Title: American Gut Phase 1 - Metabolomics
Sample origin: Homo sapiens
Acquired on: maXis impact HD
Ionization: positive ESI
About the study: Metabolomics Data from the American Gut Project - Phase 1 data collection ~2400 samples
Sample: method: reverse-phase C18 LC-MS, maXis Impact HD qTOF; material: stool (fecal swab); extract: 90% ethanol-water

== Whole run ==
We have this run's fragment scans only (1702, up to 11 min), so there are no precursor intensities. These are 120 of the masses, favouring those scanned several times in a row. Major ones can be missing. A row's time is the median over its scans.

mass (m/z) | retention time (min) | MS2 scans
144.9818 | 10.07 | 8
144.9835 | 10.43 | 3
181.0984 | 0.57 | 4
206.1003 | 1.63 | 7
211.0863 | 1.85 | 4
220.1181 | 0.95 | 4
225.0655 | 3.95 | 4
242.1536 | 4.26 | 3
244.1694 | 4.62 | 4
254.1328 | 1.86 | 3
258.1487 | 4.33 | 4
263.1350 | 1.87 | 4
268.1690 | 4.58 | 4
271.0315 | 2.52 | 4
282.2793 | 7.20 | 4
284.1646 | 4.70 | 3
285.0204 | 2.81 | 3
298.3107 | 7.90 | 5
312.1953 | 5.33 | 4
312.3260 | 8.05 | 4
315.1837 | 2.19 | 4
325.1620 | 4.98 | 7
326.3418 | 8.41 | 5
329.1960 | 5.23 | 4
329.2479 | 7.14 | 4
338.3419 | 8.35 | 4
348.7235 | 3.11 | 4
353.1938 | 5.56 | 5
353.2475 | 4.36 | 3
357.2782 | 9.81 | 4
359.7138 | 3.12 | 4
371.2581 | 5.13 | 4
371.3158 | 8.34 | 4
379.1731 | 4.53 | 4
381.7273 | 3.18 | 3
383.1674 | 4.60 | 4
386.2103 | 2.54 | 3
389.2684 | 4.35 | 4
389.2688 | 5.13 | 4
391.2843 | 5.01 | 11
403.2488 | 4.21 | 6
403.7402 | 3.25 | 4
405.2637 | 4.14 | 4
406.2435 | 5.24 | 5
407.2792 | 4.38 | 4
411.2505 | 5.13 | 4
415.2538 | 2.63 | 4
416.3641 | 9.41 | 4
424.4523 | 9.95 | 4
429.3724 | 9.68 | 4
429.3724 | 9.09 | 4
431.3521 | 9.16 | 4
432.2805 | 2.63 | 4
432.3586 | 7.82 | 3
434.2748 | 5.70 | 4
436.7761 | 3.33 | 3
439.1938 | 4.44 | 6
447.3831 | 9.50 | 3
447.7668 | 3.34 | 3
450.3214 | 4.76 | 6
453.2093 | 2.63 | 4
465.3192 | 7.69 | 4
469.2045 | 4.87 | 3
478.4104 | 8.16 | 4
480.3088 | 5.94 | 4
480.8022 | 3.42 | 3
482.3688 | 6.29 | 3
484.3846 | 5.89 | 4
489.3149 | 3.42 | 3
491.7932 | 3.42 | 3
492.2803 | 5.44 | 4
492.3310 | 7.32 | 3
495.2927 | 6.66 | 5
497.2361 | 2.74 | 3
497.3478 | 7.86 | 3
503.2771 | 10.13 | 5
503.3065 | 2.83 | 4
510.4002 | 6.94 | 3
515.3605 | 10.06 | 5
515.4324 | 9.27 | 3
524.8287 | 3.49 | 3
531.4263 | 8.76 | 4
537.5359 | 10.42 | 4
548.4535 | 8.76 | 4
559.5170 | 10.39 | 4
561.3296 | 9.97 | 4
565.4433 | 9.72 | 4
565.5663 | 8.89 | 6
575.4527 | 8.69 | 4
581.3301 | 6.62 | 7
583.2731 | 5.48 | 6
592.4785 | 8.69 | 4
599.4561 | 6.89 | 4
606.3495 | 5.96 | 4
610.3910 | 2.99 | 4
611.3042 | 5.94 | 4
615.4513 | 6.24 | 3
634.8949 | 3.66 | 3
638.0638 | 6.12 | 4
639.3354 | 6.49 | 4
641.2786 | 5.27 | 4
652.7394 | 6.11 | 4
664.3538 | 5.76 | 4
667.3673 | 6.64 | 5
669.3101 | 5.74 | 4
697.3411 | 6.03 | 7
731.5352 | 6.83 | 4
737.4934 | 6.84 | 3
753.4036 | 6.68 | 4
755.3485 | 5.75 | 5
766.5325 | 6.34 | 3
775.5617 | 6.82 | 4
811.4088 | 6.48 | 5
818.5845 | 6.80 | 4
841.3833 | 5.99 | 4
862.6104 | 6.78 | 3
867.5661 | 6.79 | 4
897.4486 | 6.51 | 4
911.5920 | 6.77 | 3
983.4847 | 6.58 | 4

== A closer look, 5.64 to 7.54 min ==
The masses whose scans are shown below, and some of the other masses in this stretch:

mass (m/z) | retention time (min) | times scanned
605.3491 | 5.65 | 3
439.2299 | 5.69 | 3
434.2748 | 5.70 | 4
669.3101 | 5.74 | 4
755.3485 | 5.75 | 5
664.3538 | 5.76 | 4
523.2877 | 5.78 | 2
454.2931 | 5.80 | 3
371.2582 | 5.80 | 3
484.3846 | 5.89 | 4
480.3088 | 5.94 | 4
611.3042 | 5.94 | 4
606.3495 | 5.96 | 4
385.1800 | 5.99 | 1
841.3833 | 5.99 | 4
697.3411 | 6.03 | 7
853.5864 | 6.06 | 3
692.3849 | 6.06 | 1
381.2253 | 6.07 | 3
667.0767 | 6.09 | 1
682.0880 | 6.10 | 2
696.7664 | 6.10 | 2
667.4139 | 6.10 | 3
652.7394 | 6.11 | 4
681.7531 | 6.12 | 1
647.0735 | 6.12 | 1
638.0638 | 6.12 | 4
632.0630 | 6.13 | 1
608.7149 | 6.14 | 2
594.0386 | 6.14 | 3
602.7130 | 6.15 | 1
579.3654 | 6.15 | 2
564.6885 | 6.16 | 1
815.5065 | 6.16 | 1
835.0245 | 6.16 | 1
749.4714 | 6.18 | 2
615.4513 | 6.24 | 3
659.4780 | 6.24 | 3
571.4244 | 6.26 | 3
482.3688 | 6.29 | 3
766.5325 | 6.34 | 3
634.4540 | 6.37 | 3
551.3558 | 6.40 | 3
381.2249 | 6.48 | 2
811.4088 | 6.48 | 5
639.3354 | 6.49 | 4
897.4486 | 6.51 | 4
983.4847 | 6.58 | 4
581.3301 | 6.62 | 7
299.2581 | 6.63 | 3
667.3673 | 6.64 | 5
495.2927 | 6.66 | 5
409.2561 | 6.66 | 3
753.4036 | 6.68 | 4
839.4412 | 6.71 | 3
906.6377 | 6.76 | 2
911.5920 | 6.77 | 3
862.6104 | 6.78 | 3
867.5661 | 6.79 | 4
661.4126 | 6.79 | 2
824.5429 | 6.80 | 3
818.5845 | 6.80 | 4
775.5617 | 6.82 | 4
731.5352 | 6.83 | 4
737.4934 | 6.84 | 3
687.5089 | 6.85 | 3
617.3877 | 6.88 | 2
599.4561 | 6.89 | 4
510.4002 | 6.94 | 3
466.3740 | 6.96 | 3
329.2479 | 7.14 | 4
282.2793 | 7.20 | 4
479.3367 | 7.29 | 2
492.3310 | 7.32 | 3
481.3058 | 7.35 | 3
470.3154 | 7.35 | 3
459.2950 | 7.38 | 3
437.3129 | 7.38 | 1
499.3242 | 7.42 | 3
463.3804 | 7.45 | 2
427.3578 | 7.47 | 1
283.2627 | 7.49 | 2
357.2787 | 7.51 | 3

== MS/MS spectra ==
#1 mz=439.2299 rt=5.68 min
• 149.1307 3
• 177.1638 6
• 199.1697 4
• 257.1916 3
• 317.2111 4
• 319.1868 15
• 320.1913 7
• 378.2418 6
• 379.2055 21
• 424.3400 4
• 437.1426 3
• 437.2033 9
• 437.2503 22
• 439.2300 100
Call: Ion formula probably C21H36NaO8+.

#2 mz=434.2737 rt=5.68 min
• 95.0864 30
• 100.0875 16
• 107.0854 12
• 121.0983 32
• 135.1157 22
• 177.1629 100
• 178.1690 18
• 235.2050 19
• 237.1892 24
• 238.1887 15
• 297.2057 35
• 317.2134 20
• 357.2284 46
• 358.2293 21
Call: Ion formula probably C21H40NO8+. A better scan would help confirm this.

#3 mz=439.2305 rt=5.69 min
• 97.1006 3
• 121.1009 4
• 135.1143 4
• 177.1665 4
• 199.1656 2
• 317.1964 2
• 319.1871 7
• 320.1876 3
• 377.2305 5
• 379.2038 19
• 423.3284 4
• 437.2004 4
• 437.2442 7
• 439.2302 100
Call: Ion formula probably C21H36NaO8+.

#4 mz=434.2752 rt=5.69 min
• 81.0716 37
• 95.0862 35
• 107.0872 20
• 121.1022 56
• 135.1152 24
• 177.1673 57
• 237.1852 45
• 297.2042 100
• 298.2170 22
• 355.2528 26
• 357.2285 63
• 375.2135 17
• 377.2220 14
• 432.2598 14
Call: The ion is C21H40NO8+. A better scan would help confirm this.

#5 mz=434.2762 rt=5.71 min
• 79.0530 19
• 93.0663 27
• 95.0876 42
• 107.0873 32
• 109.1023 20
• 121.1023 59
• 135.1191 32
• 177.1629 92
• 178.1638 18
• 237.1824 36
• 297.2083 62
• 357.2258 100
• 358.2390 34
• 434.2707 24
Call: The ion is C21H40NO8+. A better scan would help confirm this.

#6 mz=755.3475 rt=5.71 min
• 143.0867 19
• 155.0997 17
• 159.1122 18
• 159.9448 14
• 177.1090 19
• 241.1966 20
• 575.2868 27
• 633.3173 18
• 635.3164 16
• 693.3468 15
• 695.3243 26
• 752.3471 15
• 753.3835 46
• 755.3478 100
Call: Ion formula probably C35H56NaO16+. This ion alone may not settle the call.

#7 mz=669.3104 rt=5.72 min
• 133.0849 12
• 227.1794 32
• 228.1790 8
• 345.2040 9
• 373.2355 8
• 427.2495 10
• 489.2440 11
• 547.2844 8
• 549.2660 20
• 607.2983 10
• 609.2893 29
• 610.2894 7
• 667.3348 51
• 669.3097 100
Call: Ion formula probably C31H50NaO14+. Confidence 0.71.
Annotated peaks:
669.3097 C31H50NaO14+ (precursor)
609.2893 C31H45O12+
547.2844 C28H44NaO9+
489.2440 C25H38NaO8+
373.2355 C23H33O4+
227.1794 C17H23+
133.0849 C6H13O3+

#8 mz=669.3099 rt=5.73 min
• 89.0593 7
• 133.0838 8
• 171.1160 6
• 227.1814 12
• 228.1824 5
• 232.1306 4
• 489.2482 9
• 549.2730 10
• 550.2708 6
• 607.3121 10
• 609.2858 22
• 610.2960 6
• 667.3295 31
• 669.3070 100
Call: Ion formula probably C31H50NaO14+. A better scan would help confirm this.

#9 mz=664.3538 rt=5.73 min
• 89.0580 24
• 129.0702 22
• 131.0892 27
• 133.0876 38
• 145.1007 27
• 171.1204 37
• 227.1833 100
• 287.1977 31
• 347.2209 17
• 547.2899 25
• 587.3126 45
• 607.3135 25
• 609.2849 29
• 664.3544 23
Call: Ion formula probably C31H54NO14+. This ion alone may not settle the call.

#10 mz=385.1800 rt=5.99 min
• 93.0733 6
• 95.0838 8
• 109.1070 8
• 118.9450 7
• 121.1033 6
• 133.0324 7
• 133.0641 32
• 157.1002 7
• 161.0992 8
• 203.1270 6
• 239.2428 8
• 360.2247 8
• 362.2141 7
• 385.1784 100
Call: Fragments with one fitting formula: 157.1002 C12H13+.

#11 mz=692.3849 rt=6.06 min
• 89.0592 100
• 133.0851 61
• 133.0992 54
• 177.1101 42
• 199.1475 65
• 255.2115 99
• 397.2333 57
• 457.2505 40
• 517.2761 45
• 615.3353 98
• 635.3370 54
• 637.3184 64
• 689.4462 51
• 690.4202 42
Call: Ion formula probably C33H58NO14+. A better scan would help confirm this.

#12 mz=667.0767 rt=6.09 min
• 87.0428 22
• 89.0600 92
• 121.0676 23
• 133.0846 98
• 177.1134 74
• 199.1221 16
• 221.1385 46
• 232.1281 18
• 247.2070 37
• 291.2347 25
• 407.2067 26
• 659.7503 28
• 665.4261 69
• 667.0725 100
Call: Fragments with one fitting formula: 89.0600 C4H9O2+. Possible markers: 89.0600 (polyethylene glycol unit).

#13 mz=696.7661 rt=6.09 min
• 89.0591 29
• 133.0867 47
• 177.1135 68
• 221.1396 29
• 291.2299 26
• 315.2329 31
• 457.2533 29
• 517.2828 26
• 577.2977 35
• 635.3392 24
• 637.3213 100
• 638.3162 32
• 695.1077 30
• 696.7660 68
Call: Fragments with one fitting formula: 89.0591 C4H9O2+. Possible markers: 89.0591 (polyethylene glycol unit).

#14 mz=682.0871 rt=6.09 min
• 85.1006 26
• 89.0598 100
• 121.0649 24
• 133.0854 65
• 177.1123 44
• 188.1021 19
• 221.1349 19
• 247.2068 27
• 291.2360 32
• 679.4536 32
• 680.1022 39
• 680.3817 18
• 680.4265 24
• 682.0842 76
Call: Fragments with one fitting formula: 133.0854 C6H13O3+, 121.0649 C8H9O+, 89.0598 C4H9O2+, 85.1006 C6H13+. Possible markers: 133.0854 (polyethylene glycol unit), 89.0598 (polyethylene glycol unit).

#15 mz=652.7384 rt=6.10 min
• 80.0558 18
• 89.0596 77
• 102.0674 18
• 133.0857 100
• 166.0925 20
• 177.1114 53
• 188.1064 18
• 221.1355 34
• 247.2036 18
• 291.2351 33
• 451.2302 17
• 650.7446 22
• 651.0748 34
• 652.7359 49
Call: Fragments with one fitting formula: 133.0857 C6H13O3+, 89.0596 C4H9O2+. Possible markers: 133.0857 (polyethylene glycol unit), 89.0596 (polyethylene glycol unit).

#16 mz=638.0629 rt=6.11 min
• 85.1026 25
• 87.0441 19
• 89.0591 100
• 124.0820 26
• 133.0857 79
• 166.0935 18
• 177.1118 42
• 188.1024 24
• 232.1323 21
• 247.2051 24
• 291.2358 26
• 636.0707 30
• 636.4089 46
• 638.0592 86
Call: Fragments with one fitting formula: 133.0857 C6H13O3+, 89.0591 C4H9O2+, 87.0441 C4H7O2+. Possible markers: 133.0857 (polyethylene glycol unit), 89.0591 (polyethylene glycol unit).

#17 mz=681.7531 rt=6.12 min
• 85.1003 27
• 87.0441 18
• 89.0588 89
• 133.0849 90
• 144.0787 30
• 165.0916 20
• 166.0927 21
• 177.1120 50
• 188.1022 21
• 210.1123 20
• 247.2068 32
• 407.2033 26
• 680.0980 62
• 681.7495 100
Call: Fragments with one fitting formula: 89.0588 C4H9O2+, 87.0441 C4H7O2+, 85.1003 C6H13+. Possible markers: 89.0588 (polyethylene glycol unit).

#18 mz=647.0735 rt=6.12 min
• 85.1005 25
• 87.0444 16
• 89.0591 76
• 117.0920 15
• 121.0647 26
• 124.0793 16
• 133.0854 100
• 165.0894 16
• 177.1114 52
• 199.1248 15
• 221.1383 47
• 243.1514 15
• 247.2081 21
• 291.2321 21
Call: Fragments with one fitting formula: 133.0854 C6H13O3+, 121.0647 C8H9O+, 89.0591 C4H9O2+, 87.0444 C4H7O2+, 85.1005 C6H13+. Possible markers: 133.0854 (polyethylene glycol unit), 89.0591 (polyethylene glycol unit).

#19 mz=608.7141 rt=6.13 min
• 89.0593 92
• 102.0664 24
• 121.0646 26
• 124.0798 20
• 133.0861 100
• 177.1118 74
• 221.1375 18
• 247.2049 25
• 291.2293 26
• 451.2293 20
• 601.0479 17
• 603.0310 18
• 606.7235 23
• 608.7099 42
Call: Fragments with one fitting formula: 133.0861 C6H13O3+, 121.0646 C8H9O+, 89.0593 C4H9O2+. Possible markers: 133.0861 (polyethylene glycol unit), 89.0593 (polyethylene glycol unit).

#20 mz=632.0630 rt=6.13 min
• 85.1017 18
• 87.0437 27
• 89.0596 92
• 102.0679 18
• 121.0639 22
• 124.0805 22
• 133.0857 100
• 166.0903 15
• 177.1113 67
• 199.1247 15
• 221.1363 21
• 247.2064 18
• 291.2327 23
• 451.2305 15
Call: Fragments with one fitting formula: 133.0857 C6H13O3+, 89.0596 C4H9O2+, 87.0437 C4H7O2+. Possible markers: 133.0857 (polyethylene glycol unit), 89.0596 (polyethylene glycol unit).

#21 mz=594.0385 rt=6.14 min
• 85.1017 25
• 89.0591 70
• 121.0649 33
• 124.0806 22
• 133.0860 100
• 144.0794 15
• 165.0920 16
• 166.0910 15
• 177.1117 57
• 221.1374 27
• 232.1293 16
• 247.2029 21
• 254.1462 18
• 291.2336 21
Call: Fragments with one fitting formula: 133.0860 C6H13O3+, 121.0649 C8H9O+, 89.0591 C4H9O2+. Possible markers: 133.0860 (polyethylene glycol unit), 89.0591 (polyethylene glycol unit).

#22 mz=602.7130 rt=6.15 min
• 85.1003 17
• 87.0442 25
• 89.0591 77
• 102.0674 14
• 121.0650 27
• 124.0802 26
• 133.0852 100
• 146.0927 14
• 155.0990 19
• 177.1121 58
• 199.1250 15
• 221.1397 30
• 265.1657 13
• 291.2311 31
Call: Fragments with one fitting formula: 133.0852 C6H13O3+, 121.0650 C8H9O+, 89.0591 C4H9O2+, 87.0442 C4H7O2+, 85.1003 C6H13+. Possible markers: 133.0852 (polyethylene glycol unit), 89.0591 (polyethylene glycol unit).

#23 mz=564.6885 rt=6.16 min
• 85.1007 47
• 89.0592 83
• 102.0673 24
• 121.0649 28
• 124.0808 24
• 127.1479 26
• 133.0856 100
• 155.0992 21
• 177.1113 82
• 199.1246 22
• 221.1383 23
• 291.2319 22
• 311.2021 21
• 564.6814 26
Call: Fragments with one fitting formula: 133.0856 C6H13O3+, 127.1479 C9H19+, 121.0649 C8H9O+, 89.0592 C4H9O2+, 85.1007 C6H13+. Possible markers: 133.0856 (polyethylene glycol unit), 89.0592 (polyethylene glycol unit).

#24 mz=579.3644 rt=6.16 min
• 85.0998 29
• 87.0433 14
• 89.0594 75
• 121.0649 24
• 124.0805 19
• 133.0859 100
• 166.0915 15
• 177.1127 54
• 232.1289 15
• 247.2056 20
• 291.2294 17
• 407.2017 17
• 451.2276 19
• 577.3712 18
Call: Fragments with one fitting formula: 133.0859 C6H13O3+, 121.0649 C8H9O+, 89.0594 C4H9O2+, 87.0433 C4H7O2+. Possible markers: 133.0859 (polyethylene glycol unit), 89.0594 (polyethylene glycol unit).

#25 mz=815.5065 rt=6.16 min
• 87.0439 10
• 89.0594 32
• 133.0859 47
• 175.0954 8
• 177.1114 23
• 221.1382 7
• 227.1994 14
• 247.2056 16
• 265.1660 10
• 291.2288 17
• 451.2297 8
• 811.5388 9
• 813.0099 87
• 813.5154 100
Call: Fragments with one fitting formula: 133.0859 C6H13O3+, 89.0594 C4H9O2+, 87.0439 C4H7O2+. Possible markers: 133.0859 (polyethylene glycol unit), 89.0594 (polyethylene glycol unit).

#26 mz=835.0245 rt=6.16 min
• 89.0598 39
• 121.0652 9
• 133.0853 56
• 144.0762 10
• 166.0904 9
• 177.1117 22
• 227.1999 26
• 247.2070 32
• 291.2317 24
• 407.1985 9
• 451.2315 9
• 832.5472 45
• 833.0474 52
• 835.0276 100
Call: Fragments with one fitting formula: 144.0762 C5H10N3O2+, 133.0853 C6H13O3+, 89.0598 C4H9O2+. Possible markers: 133.0853 (polyethylene glycol unit), 89.0598 (polyethylene glycol unit).

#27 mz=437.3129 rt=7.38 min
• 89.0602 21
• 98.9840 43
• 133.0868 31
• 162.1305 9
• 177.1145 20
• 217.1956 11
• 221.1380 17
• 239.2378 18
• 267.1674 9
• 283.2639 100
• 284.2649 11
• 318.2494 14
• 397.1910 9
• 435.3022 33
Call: Ion formula probably C22H45O8+. A better scan would help confirm this.

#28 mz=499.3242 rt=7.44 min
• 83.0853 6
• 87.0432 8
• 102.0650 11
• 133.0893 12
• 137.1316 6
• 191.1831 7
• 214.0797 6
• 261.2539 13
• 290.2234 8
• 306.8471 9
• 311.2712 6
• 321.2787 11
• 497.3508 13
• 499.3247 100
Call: Fragments with one fitting formula: 137.1316 C10H17+, 87.0432 C4H7O2+, 83.0853 C6H11+.

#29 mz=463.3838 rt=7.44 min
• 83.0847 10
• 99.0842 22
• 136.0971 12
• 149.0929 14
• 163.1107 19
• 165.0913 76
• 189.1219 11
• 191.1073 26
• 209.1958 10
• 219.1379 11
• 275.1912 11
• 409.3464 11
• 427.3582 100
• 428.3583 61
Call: Fragments with one fitting formula: 83.0847 C6H11+.

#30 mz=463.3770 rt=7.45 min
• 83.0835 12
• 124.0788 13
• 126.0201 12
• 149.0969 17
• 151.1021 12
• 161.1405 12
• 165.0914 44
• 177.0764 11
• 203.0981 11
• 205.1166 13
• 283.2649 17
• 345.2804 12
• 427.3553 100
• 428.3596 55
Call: The ion is C29H51O4+. A better scan would help confirm this. Some main peaks are unassigned, so the spectrum may be mixed.

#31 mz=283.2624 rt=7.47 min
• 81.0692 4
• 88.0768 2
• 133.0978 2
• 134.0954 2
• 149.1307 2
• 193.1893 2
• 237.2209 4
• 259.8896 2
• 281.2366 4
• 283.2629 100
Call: Tentatively the lipid FA 16:1 ethyl ester (C18H34O2, [M+H]+).

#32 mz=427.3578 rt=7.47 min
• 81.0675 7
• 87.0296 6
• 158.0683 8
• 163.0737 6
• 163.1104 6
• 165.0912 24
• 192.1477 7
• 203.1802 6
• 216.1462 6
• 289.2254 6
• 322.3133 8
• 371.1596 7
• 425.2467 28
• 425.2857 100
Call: The ion is C29H47O2+. A better scan would help confirm this. Some main peaks are unassigned, so the spectrum may be mixed.

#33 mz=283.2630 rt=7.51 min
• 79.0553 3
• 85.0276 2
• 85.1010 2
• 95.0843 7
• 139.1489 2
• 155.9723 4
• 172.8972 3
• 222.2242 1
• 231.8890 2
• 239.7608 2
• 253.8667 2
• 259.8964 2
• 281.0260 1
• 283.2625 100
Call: The ion is C18H35O2+. A better scan would help confirm this.

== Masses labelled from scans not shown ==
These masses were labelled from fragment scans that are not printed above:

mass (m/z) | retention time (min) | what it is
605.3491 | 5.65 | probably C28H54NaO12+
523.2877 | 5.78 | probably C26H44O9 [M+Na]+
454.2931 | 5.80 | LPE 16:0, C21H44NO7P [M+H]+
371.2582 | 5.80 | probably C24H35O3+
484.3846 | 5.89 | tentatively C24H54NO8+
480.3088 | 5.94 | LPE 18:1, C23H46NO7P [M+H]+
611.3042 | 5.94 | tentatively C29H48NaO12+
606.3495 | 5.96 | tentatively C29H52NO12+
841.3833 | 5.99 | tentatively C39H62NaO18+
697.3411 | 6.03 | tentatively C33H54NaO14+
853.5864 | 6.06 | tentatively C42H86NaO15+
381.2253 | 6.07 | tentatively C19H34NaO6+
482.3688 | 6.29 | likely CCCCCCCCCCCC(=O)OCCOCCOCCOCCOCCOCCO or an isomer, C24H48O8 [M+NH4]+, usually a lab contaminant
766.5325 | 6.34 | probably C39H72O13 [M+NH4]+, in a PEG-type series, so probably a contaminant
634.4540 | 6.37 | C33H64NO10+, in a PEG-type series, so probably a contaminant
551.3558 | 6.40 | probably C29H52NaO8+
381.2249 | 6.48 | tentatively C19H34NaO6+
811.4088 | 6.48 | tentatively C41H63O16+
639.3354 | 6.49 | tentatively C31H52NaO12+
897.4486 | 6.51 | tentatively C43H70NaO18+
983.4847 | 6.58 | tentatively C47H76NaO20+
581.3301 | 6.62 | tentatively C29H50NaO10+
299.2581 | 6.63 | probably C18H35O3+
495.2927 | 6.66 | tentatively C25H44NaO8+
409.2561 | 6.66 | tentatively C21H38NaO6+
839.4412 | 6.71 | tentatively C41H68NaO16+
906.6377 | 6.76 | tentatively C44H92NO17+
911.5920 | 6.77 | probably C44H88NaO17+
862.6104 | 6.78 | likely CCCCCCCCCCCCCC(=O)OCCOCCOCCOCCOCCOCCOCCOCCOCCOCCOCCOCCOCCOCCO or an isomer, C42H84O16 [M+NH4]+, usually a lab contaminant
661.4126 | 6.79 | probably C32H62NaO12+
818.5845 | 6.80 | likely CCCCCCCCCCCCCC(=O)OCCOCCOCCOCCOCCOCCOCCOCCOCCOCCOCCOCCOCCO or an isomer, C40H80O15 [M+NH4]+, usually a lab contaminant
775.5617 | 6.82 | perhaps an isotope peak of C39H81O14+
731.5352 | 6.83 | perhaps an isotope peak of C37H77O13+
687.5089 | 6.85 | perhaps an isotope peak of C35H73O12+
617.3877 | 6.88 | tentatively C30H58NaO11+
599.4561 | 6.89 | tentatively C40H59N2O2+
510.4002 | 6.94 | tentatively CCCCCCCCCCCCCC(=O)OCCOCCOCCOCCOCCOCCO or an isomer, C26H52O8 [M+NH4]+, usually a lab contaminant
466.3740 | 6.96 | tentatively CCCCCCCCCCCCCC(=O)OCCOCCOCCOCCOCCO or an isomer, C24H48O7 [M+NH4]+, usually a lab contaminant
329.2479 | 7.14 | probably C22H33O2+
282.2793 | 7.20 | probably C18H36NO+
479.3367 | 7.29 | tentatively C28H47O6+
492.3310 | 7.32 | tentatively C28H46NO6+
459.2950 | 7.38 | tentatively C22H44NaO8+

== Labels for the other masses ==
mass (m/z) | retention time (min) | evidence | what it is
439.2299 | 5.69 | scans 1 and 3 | tentatively C21H36NaO8+
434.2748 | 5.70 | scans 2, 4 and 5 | tentatively C21H40NO8+
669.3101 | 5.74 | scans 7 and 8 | tentatively C31H50NaO14+
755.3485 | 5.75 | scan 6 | tentatively C35H56NaO16+
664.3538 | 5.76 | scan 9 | tentatively C31H54NO14+
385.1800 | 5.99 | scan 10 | not assigned
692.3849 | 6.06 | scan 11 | tentatively C33H58NO14+
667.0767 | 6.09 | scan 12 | not assigned
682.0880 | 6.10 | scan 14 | not assigned
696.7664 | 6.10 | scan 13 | not assigned
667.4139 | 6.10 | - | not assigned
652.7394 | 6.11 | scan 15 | not assigned
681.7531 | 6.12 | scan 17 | not assigned
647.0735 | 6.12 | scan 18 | not assigned
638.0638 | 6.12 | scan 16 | not assigned
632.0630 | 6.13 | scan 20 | not assigned
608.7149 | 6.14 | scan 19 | not assigned
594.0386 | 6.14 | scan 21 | not assigned
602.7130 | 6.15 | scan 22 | not assigned
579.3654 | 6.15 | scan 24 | not assigned
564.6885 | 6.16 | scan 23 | not assigned
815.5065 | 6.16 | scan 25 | not assigned
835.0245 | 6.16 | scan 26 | not assigned
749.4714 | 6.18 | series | likely a PEG-type polymer or detergent, in a series with steps of C2H4O
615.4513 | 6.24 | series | likely a PEG-type polymer or detergent, in a series with steps of C2H4O
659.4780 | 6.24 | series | likely a PEG-type polymer or detergent, in a series with steps of C2H4O
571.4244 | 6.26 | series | likely a PEG-type polymer or detergent, in a series with steps of C2H4O
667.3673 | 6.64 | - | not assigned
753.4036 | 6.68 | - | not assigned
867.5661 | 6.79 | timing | probably [M+Na]+ of the molecule that gives 862.6104 (C42H84O16), usually a lab contaminant
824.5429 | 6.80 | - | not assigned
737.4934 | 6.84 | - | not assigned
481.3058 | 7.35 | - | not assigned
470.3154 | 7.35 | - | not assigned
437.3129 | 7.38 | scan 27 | tentatively C22H45O8+
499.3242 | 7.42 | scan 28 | not assigned
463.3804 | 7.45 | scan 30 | probably C29H51O4+ (the spectrum may be mixed)
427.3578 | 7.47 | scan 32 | probably C29H47O2+ (the spectrum may be mixed)
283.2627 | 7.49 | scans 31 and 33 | tentatively FA 16:1 ethyl ester, C18H34O2 [M+H]+
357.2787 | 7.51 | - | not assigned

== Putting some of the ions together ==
- At 6.78 min, 2 masses probably come from one molecule, likely CCCCCCCCCCCCCC(=O)OCCOCCOCCOCCOCCOCCOCCOCCOCCOCCOCCOCCOCCOCCO or an isomer (C42H84O16), usually a lab contaminant: 862.6104 [M+NH4]+ and 867.5661 [M+Na]+.